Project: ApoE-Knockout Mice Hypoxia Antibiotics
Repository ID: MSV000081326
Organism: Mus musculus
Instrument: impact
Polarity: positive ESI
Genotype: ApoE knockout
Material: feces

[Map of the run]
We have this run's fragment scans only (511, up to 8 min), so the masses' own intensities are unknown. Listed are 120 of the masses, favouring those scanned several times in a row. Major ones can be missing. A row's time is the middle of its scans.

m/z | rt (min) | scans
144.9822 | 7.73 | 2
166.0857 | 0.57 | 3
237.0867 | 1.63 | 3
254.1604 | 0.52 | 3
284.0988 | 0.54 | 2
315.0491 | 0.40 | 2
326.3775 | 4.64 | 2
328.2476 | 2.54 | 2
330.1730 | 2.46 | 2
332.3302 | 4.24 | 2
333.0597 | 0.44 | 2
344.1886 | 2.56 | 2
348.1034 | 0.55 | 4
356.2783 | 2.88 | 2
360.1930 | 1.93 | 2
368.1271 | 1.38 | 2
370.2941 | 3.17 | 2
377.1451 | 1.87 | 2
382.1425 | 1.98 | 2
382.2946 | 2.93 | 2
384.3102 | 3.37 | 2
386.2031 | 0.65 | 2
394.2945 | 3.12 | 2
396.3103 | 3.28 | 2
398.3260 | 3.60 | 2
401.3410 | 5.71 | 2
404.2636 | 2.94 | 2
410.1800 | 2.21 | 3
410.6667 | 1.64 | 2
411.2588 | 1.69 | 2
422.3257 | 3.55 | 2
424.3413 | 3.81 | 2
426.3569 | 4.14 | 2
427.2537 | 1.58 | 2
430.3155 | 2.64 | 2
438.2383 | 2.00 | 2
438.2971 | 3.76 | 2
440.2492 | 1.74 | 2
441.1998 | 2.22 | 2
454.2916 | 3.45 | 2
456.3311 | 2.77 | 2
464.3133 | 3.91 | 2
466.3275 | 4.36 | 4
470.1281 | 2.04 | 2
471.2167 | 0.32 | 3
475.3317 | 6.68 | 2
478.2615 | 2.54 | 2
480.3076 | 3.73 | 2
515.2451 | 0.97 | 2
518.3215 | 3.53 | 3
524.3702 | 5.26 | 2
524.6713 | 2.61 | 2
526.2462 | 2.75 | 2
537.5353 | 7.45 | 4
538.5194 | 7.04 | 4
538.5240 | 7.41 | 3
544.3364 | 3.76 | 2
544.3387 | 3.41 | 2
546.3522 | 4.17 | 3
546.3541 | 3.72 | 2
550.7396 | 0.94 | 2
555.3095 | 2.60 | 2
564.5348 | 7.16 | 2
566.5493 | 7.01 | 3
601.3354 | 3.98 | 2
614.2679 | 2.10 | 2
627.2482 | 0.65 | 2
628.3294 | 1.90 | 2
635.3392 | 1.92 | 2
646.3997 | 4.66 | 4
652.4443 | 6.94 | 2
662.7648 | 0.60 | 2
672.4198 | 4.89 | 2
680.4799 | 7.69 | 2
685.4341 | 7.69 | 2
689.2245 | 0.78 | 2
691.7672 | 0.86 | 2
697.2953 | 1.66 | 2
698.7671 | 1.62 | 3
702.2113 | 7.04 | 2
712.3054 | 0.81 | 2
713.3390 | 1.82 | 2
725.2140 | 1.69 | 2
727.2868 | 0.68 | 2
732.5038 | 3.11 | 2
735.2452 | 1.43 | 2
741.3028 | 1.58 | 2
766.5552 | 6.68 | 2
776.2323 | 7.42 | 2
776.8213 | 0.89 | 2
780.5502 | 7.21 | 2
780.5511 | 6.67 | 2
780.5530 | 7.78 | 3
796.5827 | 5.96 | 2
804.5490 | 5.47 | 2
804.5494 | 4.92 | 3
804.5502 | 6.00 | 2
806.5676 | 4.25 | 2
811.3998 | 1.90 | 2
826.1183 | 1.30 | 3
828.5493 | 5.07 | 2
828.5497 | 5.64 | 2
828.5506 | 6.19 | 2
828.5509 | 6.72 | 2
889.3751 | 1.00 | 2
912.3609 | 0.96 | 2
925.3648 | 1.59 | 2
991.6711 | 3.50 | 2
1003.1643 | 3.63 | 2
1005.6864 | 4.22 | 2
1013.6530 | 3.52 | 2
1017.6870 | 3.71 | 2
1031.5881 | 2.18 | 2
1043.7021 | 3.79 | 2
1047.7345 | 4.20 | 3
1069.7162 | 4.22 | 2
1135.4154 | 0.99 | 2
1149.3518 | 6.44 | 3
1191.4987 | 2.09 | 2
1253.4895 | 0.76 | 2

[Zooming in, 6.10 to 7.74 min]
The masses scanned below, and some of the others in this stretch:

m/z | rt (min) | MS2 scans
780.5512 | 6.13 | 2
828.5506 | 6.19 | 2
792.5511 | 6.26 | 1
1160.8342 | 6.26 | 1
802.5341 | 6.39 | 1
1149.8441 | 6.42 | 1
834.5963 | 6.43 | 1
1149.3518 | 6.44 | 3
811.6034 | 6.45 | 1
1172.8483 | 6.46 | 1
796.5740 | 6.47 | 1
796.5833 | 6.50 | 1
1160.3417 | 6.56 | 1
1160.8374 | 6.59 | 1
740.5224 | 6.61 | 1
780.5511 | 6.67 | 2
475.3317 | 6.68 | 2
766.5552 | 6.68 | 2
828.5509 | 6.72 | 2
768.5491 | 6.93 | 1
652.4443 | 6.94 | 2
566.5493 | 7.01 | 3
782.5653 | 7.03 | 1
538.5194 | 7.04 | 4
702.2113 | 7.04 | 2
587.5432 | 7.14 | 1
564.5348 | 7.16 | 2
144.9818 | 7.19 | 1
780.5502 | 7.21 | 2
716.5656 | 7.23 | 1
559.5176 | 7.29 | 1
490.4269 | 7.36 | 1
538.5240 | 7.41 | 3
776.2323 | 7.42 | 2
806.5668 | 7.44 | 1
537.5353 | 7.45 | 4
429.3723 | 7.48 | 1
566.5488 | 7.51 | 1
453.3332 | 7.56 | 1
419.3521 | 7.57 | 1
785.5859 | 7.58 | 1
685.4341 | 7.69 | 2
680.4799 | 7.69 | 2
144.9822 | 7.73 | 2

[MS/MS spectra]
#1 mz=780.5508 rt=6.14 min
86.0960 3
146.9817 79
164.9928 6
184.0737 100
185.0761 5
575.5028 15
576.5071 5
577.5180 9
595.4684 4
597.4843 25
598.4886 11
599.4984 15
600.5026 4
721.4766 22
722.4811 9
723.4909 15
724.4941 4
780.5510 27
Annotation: Ion formula C42H80NNaO8P+; adduct and structure open.
Fragment ions: 146.9817: C2H5NaO4P+; 575.5028: C37H67O4+; 577.5180: C37H69O4+; 721.4766: C39H71NaO8P+; 723.4909: C39H73NaO8P+; 780.5510: precursor

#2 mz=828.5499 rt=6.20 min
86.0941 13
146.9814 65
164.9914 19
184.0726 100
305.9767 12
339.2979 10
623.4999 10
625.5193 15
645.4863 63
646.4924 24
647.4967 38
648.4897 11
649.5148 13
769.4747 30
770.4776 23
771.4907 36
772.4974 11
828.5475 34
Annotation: Best ion formula, uncertain: C46H80NNaO8P+.
Fragment ions: 146.9814: C2H5NaO4P+; 164.9914: C2H7NaO5P+; 305.9767: C10H6NNaO7P+; 645.4863: C43H65O4+; 648.4897: C33H72NNaO7P+; 769.4747: C43H71NaO8P+; 771.4907: C43H73NaO8P+; 828.5475: precursor

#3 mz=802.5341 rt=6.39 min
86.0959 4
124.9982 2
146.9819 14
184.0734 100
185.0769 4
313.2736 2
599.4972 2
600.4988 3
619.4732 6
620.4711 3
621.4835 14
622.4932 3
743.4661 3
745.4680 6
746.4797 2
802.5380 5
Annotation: Best ion formula, uncertain: C44H78NNaO8P+. Another ion of the same compound would help confirm this.
Fragment ions: 86.0959: C5H12N+; 146.9819: C2H5NaO4P+; 802.5380: precursor

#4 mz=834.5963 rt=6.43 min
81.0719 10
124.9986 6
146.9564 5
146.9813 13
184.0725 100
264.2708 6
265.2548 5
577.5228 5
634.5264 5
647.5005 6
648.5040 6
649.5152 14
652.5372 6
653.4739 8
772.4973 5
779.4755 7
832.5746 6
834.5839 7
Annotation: Probably PC 40:6, C48H84NO8P, as [M+H]+.
Fragment ions: 124.9986: C2H6O4P+; 184.0725: C5H15NO4P+; 647.5005: C36H72O7P+

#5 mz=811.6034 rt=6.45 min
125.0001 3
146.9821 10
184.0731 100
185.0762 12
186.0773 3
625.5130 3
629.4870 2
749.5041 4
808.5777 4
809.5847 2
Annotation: Probably PC 38:4, C46H84NO8P, as [M+H]+. What was isolated is the M+1 isotope of that ion.

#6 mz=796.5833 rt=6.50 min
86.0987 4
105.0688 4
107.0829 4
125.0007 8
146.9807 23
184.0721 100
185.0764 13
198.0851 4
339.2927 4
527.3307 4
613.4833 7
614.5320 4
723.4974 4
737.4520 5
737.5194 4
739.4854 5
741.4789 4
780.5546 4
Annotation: Best ion formula, uncertain: C45H83NO8P+.
Fragment ions: 105.0688: C8H9+; 184.0721: C5H15NO4P+

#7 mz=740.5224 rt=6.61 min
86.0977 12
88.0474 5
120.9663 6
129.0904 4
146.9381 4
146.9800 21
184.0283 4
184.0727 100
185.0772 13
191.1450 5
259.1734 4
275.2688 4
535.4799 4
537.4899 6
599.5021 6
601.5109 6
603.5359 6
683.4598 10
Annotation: Ion formula C41H75NO8P+; adduct and structure open.
Fragment ions: 129.0904: C7H13O2+; 184.0727: C5H15NO4P+; 599.5021: C39H67O4+; 683.4598: C38H68O8P+

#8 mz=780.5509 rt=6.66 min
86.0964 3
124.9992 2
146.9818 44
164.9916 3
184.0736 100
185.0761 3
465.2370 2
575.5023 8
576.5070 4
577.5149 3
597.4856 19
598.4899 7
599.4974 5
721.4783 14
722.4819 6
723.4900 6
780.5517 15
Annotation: Best ion formula, uncertain: C42H80NNaO8P+.

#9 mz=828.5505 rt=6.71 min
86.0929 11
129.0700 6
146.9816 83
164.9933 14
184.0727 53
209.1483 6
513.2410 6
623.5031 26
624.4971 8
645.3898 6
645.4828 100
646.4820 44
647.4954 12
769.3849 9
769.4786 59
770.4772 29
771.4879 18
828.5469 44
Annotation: Ion formula C46H80NNaO8P+; adduct and structure open.
Fragment ions: 129.0700: C10H9+; 146.9816: C2H5NaO4P+; 624.4971: C40H66NO4+; 645.3898: C37H58O7P+; 771.4879: C43H73NaO8P+; 828.5469: precursor

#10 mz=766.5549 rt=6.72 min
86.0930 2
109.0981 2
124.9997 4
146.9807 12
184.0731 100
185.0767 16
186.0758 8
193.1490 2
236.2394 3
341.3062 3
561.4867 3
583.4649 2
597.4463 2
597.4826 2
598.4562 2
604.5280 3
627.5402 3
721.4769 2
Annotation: C40H81NO10P+; most likely C40H80NO10P as [M+H]+. No structure assigned.
Fragment ions: 184.0731: C5H15NO4P+

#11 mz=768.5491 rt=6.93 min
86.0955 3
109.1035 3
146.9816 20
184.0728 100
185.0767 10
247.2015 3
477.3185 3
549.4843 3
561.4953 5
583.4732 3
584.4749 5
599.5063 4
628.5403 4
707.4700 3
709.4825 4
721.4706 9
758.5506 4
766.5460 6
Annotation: Best ion formula, uncertain: C43H79NO8P+.
Fragment ions: 184.0728: C5H15NO4P+

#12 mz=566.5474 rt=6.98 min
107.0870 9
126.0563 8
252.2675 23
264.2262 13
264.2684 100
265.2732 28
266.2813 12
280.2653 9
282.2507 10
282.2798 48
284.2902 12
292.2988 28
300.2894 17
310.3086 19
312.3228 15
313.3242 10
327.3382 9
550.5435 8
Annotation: ceramide; Cer 18:1;O2/18:0; C36H71NO3; [M+H]+. Double-bond positions are not determined.
Fragment ions: 252.2675: C17H34N+; 264.2684: C18H34N+; 292.2988: C20H38N+; 300.2894: C18H38NO2+; 310.3086: C20H40NO+

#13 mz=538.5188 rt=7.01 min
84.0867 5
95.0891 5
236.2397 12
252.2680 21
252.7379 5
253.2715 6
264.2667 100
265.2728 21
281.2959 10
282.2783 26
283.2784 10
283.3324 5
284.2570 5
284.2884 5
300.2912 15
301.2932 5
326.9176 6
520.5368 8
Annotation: [M+H]+ of Cer 18:1;O2/16:0, C34H67NO3 (rule-based lipid annotation). Double-bond positions are not determined.
Fragment ions: 252.2680: C17H34N+; 264.2667: C18H34N+; 282.2783: C18H36NO+; 284.2570: C17H34NO2+

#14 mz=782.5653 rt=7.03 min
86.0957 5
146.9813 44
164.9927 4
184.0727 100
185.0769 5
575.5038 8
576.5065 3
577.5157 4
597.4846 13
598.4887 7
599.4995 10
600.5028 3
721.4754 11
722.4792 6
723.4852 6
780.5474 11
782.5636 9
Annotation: Best ion formula, uncertain: C42H82NNaO8P+.
Fragment ions: 86.0957: C5H12N+; 146.9813: C2H5NaO4P+; 598.4887: C33H70NNaO4P+; 782.5636: precursor

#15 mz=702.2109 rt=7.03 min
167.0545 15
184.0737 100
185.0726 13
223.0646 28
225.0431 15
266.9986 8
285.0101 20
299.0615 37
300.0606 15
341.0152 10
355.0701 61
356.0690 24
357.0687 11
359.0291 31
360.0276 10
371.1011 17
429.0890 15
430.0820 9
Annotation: Likely siloxane background ion.

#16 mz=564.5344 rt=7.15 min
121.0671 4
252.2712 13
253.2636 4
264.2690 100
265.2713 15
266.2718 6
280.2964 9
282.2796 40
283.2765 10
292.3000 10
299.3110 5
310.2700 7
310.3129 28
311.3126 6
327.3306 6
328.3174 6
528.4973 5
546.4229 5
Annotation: Cer 18:1;O2/18:1, C36H69NO3, [M+H]+; ceramide by its class-specific fragments.
Fragment ions: 292.3000: C20H38N+

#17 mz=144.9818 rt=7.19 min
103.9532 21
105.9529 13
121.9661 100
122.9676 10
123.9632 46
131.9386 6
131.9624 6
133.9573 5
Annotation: Likely inorganic or metal-containing ion.

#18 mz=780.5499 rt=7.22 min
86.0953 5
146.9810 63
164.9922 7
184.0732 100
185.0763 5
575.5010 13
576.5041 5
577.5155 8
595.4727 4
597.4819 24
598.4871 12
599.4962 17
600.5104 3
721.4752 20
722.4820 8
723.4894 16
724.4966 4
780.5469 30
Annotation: Ion formula C42H80NNaO8P+; adduct and structure open.
Fragment ions: 86.0953: C5H12N+; 146.9810: C2H5NaO4P+; 164.9922: C2H7NaO5P+; 599.4962: C37H68NaO4+; 721.4752: C39H71NaO8P+; 723.4894: C39H73NaO8P+; 780.5469: precursor

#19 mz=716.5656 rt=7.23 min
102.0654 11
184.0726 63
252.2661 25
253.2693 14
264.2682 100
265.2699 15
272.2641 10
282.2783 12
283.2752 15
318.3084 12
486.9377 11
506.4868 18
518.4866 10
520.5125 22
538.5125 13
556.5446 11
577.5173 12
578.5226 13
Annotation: Small ions: 102.0654 C3H8N3O+. No confident formula. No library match.

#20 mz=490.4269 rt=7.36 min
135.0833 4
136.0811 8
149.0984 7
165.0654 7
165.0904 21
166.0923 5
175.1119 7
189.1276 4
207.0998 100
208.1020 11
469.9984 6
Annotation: Ranked ion formulas (unconfirmed): C31H56NO3+, score 0.23. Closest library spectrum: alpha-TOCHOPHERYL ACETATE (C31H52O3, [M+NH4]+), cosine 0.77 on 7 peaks; too weak to name it.

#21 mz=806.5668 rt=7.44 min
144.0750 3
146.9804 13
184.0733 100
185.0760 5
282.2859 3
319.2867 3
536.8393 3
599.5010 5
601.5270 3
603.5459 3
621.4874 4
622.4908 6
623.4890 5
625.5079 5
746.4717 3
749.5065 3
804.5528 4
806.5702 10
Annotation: C46H81NO8P+; most likely C46H80NO8P as [M+H]+. No structure assigned.
Fragment ions: 184.0733: C5H15NO4P+; 599.5010: C39H67O4+; 806.5702: precursor

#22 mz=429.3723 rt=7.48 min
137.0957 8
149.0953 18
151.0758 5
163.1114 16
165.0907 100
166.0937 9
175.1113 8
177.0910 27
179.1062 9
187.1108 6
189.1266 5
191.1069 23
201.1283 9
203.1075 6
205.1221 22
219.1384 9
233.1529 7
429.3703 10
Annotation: C29H49O2+; most likely C29H48O2 as [M+H]+. No structure assigned. Likely class: Prenol lipids.
Fragment ions: 137.0957: C9H13O+; 149.0953: C10H13O+; 163.1114: C11H15O+; 165.0907: C10H13O2+; 175.1113: C12H15O+; 177.0910: C11H13O2+; 179.1062: C11H15O2+; 187.1108: C13H15O+; 189.1266: C13H17O+; 205.1221: C13H17O2+; 233.1529: C15H21O2+; 429.3703: precursor

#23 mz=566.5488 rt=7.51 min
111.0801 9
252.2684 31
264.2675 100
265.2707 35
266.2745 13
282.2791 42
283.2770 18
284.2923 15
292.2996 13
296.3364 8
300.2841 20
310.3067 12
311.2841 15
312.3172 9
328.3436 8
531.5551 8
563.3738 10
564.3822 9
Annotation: [M+H]+ of Cer 18:1;O2/18:0, C36H71NO3 (rule-based lipid annotation).
Fragment ions: 111.0801: C7H11O+; 252.2684: C17H34N+; 264.2675: C18H34N+; 282.2791: C18H36NO+; 284.2923: C18H38NO+; 292.2996: C20H38N+

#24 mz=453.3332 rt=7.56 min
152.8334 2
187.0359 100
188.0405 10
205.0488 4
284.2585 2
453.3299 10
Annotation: Best ion formula, uncertain: C28H46NaO3+.
Structure candidates for C28H46O3 [M+Na]+, most likely first: 11% Cc1c(O)cc2c(c1C=O)OC(C)(CCCC(C)CCCC(C)CCCC(C)C)CC2; 10% Cc1cc(O)c(C=O)c2c1OC(C)(CCCC(C)CCCC(C)CCCC(C)C)CC2; 6% CC(=O)c1c(O)ccc2c1OC(C)(CCCC(C)CCCC(C)CCCC(C)C)CC2; 4% CC(=O)c1cc2c(cc1O)OC(C)(CCCC(C)CCCC(C)CCCC(C)C)CC2; 69% something else
Fragment ions: 187.0359: C9H8NaO3+; 453.3299: precursor

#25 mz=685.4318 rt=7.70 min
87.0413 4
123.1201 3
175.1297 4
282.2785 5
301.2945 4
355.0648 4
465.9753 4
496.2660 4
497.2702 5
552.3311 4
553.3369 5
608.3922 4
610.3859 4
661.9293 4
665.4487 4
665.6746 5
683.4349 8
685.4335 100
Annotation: Best ion formula, uncertain: C42H63NaO4P+. Another ion of the same compound would help confirm this.

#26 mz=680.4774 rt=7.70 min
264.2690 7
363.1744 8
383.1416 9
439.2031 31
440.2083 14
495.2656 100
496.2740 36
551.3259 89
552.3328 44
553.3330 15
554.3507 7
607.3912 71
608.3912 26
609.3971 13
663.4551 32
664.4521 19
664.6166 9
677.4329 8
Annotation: Likely Tris(2,4-di-tert-butylphenyl)phosphate, CC(C)(C)c1ccc(OP(=O)(Oc2ccc(C(C)(C)C)cc2C(C)(C)C)Oc2ccc(C(C)(C)C)cc2C(C)(C)C)c(C(C)(C)C)c1 (C42H63O4P, [M+NH4]+).
Structure candidates for C42H63O4P [M+NH4]+, most likely first: 78% Tris(2,4-di-tert-butylphenyl)phosphate, CC(C)(C)c1ccc(OP(=O)(Oc2ccc(C(C)(C)C)cc2C(C)(C)C)Oc2ccc(C(C)(C)C)cc2C(C)(C)C)c(C(C)(C)C)c1; 22% something else
Fragment ions: 363.1744: C27H23O+; 439.2031: C26H32O4P+; 495.2656: C30H40O4P+; 496.2740: C30H41O4P+•; 551.3259: C34H48O4P+; 552.3328: C34H49O4P+•; 607.3912: C38H56O4P+

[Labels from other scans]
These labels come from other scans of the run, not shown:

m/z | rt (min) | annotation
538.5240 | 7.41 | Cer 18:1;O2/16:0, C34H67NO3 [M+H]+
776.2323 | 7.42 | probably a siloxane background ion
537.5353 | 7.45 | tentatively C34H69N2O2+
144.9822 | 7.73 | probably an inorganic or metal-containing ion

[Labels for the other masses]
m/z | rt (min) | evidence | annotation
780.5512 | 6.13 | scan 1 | C42H80NNaO8P+
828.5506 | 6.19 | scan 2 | tentatively C46H80NNaO8P+
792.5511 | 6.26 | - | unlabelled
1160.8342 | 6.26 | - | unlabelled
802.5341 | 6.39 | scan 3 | tentatively C44H78NNaO8P+
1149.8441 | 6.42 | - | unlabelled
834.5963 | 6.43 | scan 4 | likely PC 40:6, C48H84NO8P [M+H]+
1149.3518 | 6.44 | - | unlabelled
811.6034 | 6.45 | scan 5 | perhaps an isotope peak of C46H85NO8P+
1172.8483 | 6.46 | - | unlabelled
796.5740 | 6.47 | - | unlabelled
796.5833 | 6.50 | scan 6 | tentatively C45H83NO8P+
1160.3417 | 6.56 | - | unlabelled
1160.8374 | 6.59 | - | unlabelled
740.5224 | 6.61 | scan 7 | C41H75NO8P+
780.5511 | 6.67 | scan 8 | tentatively C42H80NNaO8P+
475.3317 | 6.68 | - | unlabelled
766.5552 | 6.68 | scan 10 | probably C40H80NO10P [M+H]+
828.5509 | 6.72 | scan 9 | C46H80NNaO8P+
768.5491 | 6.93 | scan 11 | tentatively C43H79NO8P+
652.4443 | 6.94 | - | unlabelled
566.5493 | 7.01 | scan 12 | Cer 18:1;O2/18:0, C36H71NO3 [M+H]+
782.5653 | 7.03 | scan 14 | tentatively C42H82NNaO8P+
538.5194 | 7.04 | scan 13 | Cer 18:1;O2/16:0, C34H67NO3 [M+H]+
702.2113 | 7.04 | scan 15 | probably a siloxane background ion
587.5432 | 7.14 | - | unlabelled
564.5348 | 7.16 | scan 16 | Cer 18:1;O2/18:1, C36H69NO3 [M+H]+
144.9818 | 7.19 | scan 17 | probably an inorganic or metal-containing ion
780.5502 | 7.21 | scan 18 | C42H80NNaO8P+
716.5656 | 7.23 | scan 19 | unlabelled
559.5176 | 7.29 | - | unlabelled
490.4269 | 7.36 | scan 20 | unlabelled
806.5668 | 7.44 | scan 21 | probably C46H80NO8P [M+H]+
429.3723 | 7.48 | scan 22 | probably C29H48O2 [M+H]+
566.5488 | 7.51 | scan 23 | Cer 18:1;O2/18:0, C36H71NO3 [M+H]+
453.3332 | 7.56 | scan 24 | tentatively C28H46NaO3+
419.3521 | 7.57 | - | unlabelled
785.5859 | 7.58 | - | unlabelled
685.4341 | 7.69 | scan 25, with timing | probably [M+Na]+ of the molecule that gives 680.4799 (likely Tris(2,4-di-tert-butylphenyl)phosphate), usually a lab contaminant
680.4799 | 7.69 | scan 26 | likely Tris(2,4-di-tert-butylphenyl)phosphate, C42H63O4P [M+NH4]+, usually a lab contaminant

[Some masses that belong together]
- At 7.69 min, 2 masses probably come from one molecule, likely Tris(2,4-di-tert-butylphenyl)phosphate (C42H63O4P), usually a lab contaminant: 680.4799 [M+NH4]+ and 685.4341 [M+Na]+.